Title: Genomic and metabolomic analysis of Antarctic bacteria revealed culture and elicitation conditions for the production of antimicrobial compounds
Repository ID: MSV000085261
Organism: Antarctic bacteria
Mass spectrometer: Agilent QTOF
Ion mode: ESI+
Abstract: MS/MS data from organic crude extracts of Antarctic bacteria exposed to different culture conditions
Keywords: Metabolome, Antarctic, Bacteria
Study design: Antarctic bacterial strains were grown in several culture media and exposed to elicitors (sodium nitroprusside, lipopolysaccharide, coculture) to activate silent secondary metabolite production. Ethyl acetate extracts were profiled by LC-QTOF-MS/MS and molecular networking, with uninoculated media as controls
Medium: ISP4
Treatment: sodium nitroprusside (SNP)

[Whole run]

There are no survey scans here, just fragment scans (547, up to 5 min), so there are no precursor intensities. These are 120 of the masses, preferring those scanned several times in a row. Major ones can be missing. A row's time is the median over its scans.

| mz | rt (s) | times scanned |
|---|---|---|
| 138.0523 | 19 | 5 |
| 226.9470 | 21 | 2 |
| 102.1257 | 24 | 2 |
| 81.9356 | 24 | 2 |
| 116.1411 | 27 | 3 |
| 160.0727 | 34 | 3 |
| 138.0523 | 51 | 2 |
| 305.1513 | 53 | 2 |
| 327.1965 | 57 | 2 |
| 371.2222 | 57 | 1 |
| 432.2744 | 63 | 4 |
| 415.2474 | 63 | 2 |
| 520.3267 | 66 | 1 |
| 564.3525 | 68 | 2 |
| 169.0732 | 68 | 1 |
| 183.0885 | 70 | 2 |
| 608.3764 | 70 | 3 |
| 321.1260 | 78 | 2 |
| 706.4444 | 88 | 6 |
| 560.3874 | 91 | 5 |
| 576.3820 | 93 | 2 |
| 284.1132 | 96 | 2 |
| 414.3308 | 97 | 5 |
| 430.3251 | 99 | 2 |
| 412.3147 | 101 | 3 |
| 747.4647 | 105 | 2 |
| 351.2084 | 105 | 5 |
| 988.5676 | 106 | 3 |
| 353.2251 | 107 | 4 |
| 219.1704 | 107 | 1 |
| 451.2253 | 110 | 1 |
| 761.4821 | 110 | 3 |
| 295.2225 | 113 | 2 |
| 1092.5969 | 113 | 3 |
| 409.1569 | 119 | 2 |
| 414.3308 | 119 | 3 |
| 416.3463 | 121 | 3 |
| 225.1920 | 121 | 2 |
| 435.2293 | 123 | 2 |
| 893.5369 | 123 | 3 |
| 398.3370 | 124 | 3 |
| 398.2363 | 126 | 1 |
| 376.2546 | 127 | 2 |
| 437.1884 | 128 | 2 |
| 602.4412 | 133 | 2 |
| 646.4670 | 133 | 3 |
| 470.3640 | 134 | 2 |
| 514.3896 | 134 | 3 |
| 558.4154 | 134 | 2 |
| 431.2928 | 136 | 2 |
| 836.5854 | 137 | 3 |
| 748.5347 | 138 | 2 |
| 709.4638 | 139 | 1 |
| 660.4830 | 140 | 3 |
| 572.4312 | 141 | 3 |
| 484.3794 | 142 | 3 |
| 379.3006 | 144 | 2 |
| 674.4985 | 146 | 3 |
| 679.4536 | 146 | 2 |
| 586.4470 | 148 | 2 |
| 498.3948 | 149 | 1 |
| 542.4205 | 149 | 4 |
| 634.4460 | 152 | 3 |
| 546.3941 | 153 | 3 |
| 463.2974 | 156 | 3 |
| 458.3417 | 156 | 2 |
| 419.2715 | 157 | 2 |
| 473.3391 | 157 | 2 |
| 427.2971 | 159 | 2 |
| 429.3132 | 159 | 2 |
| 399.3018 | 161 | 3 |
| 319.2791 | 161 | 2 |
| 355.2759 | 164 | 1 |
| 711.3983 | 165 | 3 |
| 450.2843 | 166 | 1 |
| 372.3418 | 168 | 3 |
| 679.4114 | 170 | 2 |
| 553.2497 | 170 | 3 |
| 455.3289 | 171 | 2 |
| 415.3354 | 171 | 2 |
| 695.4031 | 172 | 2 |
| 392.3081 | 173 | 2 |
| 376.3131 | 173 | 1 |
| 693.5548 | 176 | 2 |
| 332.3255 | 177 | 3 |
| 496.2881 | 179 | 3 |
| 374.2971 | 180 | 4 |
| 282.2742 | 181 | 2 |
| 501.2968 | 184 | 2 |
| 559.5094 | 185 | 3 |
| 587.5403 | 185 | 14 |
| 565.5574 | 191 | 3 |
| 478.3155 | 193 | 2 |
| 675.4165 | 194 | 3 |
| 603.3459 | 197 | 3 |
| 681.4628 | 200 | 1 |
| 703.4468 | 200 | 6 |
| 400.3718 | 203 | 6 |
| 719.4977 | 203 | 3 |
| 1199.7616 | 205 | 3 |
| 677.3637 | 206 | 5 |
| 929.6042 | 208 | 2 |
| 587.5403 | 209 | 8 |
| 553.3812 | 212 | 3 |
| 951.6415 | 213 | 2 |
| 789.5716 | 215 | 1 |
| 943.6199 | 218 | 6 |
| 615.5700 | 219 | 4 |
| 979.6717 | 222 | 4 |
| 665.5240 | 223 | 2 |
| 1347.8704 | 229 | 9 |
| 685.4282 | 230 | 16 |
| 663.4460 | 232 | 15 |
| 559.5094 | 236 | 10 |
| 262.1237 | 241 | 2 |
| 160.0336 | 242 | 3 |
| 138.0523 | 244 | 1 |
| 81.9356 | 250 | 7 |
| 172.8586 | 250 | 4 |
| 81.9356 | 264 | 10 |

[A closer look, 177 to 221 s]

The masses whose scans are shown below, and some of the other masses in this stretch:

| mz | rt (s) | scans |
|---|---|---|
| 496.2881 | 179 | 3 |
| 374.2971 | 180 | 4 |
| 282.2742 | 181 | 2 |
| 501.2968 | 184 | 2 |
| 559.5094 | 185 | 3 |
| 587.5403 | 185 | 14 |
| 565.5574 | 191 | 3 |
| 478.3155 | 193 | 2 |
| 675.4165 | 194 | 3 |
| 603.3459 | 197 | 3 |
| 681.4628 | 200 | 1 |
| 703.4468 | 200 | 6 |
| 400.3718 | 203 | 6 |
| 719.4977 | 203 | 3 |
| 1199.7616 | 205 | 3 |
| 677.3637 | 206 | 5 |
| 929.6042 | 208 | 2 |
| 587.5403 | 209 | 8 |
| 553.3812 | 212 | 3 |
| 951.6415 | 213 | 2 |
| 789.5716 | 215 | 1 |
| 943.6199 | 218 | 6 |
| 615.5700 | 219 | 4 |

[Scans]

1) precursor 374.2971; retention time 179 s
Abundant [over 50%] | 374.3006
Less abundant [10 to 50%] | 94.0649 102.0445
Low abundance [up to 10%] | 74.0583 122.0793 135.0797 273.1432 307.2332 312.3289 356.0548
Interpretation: Low-mass fragments fit 122.0793 C4H12NO3+, 74.0583 C3H8NO+. No formula scored well. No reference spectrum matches.

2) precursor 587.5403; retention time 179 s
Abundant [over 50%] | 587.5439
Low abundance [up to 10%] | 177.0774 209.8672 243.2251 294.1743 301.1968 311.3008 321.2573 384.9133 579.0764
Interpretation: Ion formula probably C36H72N2NaO2+. Another ion of the same compound would help confirm this.

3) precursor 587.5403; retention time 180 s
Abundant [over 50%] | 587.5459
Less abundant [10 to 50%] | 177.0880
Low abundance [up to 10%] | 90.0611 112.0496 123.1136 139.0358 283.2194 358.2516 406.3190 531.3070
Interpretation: Ion formula probably C36H72N2NaO2+. Another ion of the same compound would help confirm this.

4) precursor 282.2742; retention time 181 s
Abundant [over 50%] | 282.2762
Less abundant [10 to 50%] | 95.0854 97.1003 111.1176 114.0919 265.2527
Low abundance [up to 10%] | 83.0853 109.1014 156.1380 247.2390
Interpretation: Losses from the precursor: H2O + NH3 to 247.2390. No formula scored well. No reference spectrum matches.

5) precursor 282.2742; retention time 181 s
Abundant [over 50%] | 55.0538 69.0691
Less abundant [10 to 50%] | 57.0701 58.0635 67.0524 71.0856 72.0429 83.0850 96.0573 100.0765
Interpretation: Low-mass fragments fit 72.0429 C3H6NO+, 71.0856 C5H11+, 69.0691 C5H9+, 58.0635 C3H8N+, 57.0701 C4H9+, 55.0538 C4H7+. No formula scored well. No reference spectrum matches.

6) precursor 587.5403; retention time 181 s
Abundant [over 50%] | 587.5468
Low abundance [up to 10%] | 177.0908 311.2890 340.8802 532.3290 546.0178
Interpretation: Ion formula probably C36H72N2NaO2+. Another ion of the same compound would help confirm this.

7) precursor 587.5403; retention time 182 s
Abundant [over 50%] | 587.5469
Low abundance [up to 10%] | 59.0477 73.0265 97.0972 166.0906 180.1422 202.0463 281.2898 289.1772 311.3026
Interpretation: Ion formula C36H72N2NaO2+; adduct and structure open. Another ion of the same compound would help confirm this.

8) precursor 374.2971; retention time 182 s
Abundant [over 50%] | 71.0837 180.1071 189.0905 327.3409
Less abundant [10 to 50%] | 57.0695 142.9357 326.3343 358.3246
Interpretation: Low-mass fragments fit 71.0837 C5H11+, 57.0695 C4H9+. No formula scored well. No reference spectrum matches.

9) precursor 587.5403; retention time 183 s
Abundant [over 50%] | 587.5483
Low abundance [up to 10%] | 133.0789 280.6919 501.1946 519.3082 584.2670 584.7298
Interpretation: Ion formula C36H72N2NaO2+; adduct and structure open. Another ion of the same compound would help confirm this.

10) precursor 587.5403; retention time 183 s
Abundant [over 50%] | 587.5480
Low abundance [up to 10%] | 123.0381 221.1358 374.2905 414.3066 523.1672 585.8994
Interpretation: Ion formula probably C36H72N2NaO2+. Another ion of the same compound would help confirm this.

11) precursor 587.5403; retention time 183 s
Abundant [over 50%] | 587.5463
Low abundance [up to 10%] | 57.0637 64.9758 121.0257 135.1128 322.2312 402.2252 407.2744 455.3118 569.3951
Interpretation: Ion formula probably C36H72N2NaO2+. Another ion of the same compound would help confirm this.

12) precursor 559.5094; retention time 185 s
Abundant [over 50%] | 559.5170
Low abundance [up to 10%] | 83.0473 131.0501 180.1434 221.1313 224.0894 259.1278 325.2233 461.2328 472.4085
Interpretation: No formula scored well. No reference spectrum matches.

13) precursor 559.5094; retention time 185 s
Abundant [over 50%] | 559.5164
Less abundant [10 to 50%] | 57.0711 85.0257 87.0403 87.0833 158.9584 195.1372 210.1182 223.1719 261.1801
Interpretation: Low-mass fragments fit 57.0711 C4H9+. No formula scored well. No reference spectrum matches.

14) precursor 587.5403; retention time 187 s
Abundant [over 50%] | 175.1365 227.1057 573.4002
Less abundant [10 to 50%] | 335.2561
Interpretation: Ion formula probably C36H72N2NaO2+. Another ion of the same compound would help confirm this.

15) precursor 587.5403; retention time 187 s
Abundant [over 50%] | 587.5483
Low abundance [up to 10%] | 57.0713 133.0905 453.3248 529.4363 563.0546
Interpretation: Ion formula probably C36H72N2NaO2+. Another ion of the same compound would help confirm this.

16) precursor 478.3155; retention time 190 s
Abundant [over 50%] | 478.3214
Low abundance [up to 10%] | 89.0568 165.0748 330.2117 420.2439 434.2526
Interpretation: Ion formula probably C33H40N3+. A better scan would help confirm this.

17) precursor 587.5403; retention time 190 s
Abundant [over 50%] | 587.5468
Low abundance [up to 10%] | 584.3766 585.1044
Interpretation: Ion formula probably C36H72N2NaO2+. Another ion of the same compound would help confirm this.

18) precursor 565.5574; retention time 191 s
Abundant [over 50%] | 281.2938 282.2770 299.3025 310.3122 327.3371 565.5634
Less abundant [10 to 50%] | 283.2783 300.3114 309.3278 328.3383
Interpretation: [M+H]+ of C36H72N2O2; probably N-[2-(hexadecanoylamino)ethyl]octadecanamide, CCCCCCCCCCCCCCCCCC(=O)NCCNC(=O)CCCCCCCCCCCCCCC or a near isomer. Estimated probability 0.70.
Peak formulas, by exact mass:
- m/z 281.2938 C18H37N2+
- m/z 282.2770 C18H36NO+
- m/z 299.3025 C18H39N2O+
- m/z 309.3278 C20H41N2+
- m/z 310.3122 C20H40NO+
- m/z 327.3371 C20H43N2O+
- m/z 565.5634 precursor

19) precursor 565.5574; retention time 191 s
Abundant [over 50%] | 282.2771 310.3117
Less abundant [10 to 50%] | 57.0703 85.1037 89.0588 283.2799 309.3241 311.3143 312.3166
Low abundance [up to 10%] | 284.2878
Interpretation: Low-mass fragments fit 89.0588 C4H9O2+, 57.0703 C4H9+. Commonly read as 89.0588 (polyethylene glycol unit), though other structures fit. No formula scored well. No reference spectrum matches.

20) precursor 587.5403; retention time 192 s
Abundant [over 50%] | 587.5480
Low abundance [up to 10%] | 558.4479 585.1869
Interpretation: Ion formula C36H72N2NaO2+; adduct and structure open. Another ion of the same compound would help confirm this.

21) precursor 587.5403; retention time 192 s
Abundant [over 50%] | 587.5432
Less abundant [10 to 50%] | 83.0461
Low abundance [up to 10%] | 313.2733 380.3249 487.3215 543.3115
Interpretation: Ion formula C36H72N2NaO2+; adduct and structure open. Another ion of the same compound would help confirm this.

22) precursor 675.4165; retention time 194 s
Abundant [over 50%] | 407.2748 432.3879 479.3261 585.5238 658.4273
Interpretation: Ion formula probably C40H60NaO7+. A better scan would help confirm this.

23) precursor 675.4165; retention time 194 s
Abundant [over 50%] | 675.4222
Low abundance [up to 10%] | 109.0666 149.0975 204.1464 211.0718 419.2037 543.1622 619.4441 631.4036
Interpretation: Ion formula probably C40H60NaO7+. A better scan would help confirm this.

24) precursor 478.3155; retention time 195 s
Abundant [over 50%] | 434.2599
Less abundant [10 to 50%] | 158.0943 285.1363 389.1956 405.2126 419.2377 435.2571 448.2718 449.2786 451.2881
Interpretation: [M+H]+ of C33H39N3, probably CCN=C1C=CC(=C(c2ccc(N(CC)CC)cc2)c2ccc(N(CC)CC)cc2)c2ccccc21. Estimated probability 0.70.
Peak formulas, by exact mass:
- m/z 158.0943 C11H12N+
- m/z 285.1363 C20H17N2+
- m/z 434.2599 C30H32N3+
- m/z 448.2718 C31H34N3+
Candidates for C33H39N3 [M+H]+, with the chance of each:
- CCN=C1C=CC(=C(c2ccc(N(CC)CC)cc2)c2ccc(N(CC)CC)cc2)c2ccccc21 (70%)
- other (30%)

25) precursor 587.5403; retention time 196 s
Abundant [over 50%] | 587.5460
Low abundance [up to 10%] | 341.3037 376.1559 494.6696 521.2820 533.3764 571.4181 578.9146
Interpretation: Ion formula C36H72N2NaO2+; adduct and structure open. Another ion of the same compound would help confirm this.

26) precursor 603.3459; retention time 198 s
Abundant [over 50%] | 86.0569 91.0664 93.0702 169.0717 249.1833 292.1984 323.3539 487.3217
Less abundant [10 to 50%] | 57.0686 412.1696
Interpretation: Low-mass fragments fit 93.0702 C7H9+, 57.0686 C4H9+. No formula scored well. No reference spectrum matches.

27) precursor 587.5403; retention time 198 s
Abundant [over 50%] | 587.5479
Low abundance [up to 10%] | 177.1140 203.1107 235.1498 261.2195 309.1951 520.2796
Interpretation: Ion formula C36H72N2NaO2+; adduct and structure open. Another ion of the same compound would help confirm this.

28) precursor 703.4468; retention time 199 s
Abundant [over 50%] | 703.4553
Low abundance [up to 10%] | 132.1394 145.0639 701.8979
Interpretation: Ion formula probably C42H64NaO7+. A better scan would help confirm this.

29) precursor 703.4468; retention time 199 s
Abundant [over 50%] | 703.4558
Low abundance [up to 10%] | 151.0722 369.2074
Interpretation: Ion formula probably C42H64NaO7+. A better scan would help confirm this. Estimated probability 0.73.
Peak formulas, by exact mass:
- m/z 151.0722 C7H12NaO2+
- m/z 369.2074 C23H29O4+
- m/z 703.4558 precursor
Candidates for C42H64O7 [M+Na]+, with the chance of each:
- CCCCCCCCCCCCCCCCCC(=O)OCC(O)C1OC(c2ccc(C)c(C)c2)OC2COC(c3ccc(C)c(C)c3)OC21 (31%)
- other (69%)

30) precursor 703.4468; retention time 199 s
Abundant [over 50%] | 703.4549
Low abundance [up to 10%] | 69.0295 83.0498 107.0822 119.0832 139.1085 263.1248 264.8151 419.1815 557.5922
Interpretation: C42H64NaO7+; most likely C42H64O7 as [M+Na]+. No structure assigned. A better scan would help confirm this. Estimated probability 0.71.
Peak formulas, by exact mass:
- m/z 69.0295 C2H6NaO+
- m/z 83.0498 C5H7O+
- m/z 139.1085 C7H16NaO+
- m/z 419.1815 C24H28NaO5+
- m/z 703.4549 precursor
Candidates for C42H64O7 [M+Na]+, with the chance of each:
- CCCCCCCCCCCCCCCCCC(=O)OCC(O)C1OC(c2ccc(C)c(C)c2)OC2COC(c3ccc(C)c(C)c3)OC21 (31%)
- other (69%)

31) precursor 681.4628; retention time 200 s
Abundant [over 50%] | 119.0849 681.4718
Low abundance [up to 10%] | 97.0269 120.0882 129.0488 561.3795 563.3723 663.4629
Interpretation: Comes out with scan 30, and together they fit one molecule, C42H64O7, as [M+Na]+ there and [M+H]+ here. From this scan alone: Ion formula probably C35H70O10P+.
Peak formulas, by exact mass:
- m/z 119.0849 C9H11+
- m/z 663.4629 C35H68O9P+
- m/z 681.4718 precursor

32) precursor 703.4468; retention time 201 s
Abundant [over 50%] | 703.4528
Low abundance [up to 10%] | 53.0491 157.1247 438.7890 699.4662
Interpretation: Ion formula probably C42H64NaO7+. A better scan would help confirm this.

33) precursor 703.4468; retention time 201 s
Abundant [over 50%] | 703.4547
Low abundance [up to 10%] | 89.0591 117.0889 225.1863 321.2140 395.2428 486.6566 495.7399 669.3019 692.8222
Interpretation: Ion formula probably C42H64NaO7+. A better scan would help confirm this.

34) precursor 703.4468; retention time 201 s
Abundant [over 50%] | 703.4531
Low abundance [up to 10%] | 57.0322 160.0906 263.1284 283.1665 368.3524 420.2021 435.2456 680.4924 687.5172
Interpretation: C42H64NaO7+; most likely C42H64O7 as [M+Na]+. No structure assigned. A better scan would help confirm this. Estimated probability 0.76.
Peak formulas, by exact mass:
- m/z 57.0322 C3H5O+
- m/z 263.1284 C15H19O4+
- m/z 435.2456 C26H36NaO4+
- m/z 703.4531 precursor
Candidates for C42H64O7 [M+Na]+, with the chance of each:
- CCCCCCCCCCCCCCCCCC(=O)OCC(O)C1OC(c2ccc(C)c(C)c2)OC2COC(c3ccc(C)c(C)c3)OC21 (35%)
- other (65%)

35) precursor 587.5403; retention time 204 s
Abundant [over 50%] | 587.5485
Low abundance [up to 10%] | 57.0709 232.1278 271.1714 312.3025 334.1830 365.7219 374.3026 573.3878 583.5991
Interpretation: Ion formula C36H72N2NaO2+; adduct and structure open. Another ion of the same compound would help confirm this.

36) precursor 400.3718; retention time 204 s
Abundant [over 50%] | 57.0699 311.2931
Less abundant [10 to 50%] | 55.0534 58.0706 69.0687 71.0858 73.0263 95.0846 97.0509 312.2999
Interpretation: Low-mass fragments fit 71.0858 C5H11+, 69.0687 C5H9+, 57.0699 C4H9+, 55.0534 C4H7+. No formula scored well. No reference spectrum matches.

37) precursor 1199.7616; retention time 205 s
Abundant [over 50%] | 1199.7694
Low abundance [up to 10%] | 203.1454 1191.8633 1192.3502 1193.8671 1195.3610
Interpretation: Ion formula probably C73H108NaO12+. A better scan would help confirm this.

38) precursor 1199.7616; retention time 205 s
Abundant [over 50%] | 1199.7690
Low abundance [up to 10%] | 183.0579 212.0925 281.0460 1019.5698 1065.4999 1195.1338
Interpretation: Ion formula C73H108NaO12+; adduct and structure open. A better scan would help confirm this.

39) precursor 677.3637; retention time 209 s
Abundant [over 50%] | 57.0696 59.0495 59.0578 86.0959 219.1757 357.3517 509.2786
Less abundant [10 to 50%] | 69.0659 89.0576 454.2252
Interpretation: Ion formula probably C41H49N4O5+. A better scan would help confirm this. Estimated probability 0.68.
Peak formulas, by exact mass:
- m/z 57.0696 C4H9+
- m/z 59.0495 C3H7O+
- m/z 86.0959 C5H12N+
- m/z 219.1757 C15H23O+
- m/z 454.2252 C32H28N3+

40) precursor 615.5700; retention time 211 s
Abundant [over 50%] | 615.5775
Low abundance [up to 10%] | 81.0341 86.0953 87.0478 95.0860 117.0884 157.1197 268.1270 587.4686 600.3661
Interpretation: Low-mass fragments fit 95.0860 C7H11+, 86.0953 C5H12N+. Commonly read as 86.0953 (leucine or isoleucine immonium), though other structures fit. No formula scored well. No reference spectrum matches.

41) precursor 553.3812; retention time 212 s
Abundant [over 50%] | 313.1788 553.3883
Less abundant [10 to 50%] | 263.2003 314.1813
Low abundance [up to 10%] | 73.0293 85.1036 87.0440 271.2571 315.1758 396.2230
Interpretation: Ion formula probably C30H58NaO5S+. Estimated probability 0.71.
Peak formulas, by exact mass:
- m/z 73.0293 C3H5O2+
- m/z 263.2003 C17H27O2+
- m/z 313.1788 C15H30NaO3S+
- m/z 553.3883 precursor
Candidates for C30H58O5S [M+Na]+, with the chance of each:
- Didodecyl 3,3'-sulphinylbispropionate, CCCCCCCCCCCCOC(=O)CC[S+]([O-])CCC(=O)OCCCCCCCCCCCC (37%)
- other (63%)

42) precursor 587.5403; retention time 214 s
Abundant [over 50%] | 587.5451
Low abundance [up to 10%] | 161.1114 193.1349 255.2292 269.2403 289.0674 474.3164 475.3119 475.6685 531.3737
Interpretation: Ion formula probably C36H72N2NaO2+. Another ion of the same compound would help confirm this.

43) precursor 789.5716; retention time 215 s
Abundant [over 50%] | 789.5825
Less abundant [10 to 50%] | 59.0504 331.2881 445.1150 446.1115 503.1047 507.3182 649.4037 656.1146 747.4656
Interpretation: Low-mass fragments fit 59.0504 C3H7O+. No formula scored well. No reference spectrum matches.

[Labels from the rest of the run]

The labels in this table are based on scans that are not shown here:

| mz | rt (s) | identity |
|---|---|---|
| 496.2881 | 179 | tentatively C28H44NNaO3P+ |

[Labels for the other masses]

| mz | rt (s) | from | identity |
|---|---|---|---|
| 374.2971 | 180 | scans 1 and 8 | not assigned |
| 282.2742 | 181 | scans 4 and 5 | not assigned |
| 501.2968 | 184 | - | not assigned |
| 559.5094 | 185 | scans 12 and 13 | not assigned |
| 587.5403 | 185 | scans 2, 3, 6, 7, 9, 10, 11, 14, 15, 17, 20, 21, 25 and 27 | tentatively C36H72N2NaO2+ |
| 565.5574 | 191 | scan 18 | likely N-[2-(hexadecanoylamino)ethyl]octadecanamide or an isomer, C36H72N2O2 [M+H]+, usually a lab contaminant |
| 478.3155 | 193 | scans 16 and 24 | likely CCN=C1C=CC(=C(c2ccc(N(CC)CC)cc2)c2ccc(N(CC)CC)cc2)c2ccccc21, C33H39N3 [M+H]+, usually a lab contaminant |
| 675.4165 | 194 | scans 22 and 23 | tentatively C40H60NaO7+ |
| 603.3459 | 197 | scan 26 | not assigned |
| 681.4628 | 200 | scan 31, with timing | tentatively C35H70O10P+, though it may just be [M+H]+ of the molecule that gives 703.4468 (C42H64O7) |
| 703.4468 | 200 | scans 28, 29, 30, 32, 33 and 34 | probably C42H64O7 [M+Na]+ |
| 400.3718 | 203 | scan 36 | not assigned |
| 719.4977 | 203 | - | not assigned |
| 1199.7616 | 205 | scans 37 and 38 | tentatively C73H108NaO12+ |
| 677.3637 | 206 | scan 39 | tentatively C41H49N4O5+ |
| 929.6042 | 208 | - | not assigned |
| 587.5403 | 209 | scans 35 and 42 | probably C36H72N2NaO2+ |
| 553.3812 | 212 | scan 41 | tentatively C30H58NaO5S+ |
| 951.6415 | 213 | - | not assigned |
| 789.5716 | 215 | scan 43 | not assigned |
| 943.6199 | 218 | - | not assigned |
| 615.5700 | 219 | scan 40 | not assigned |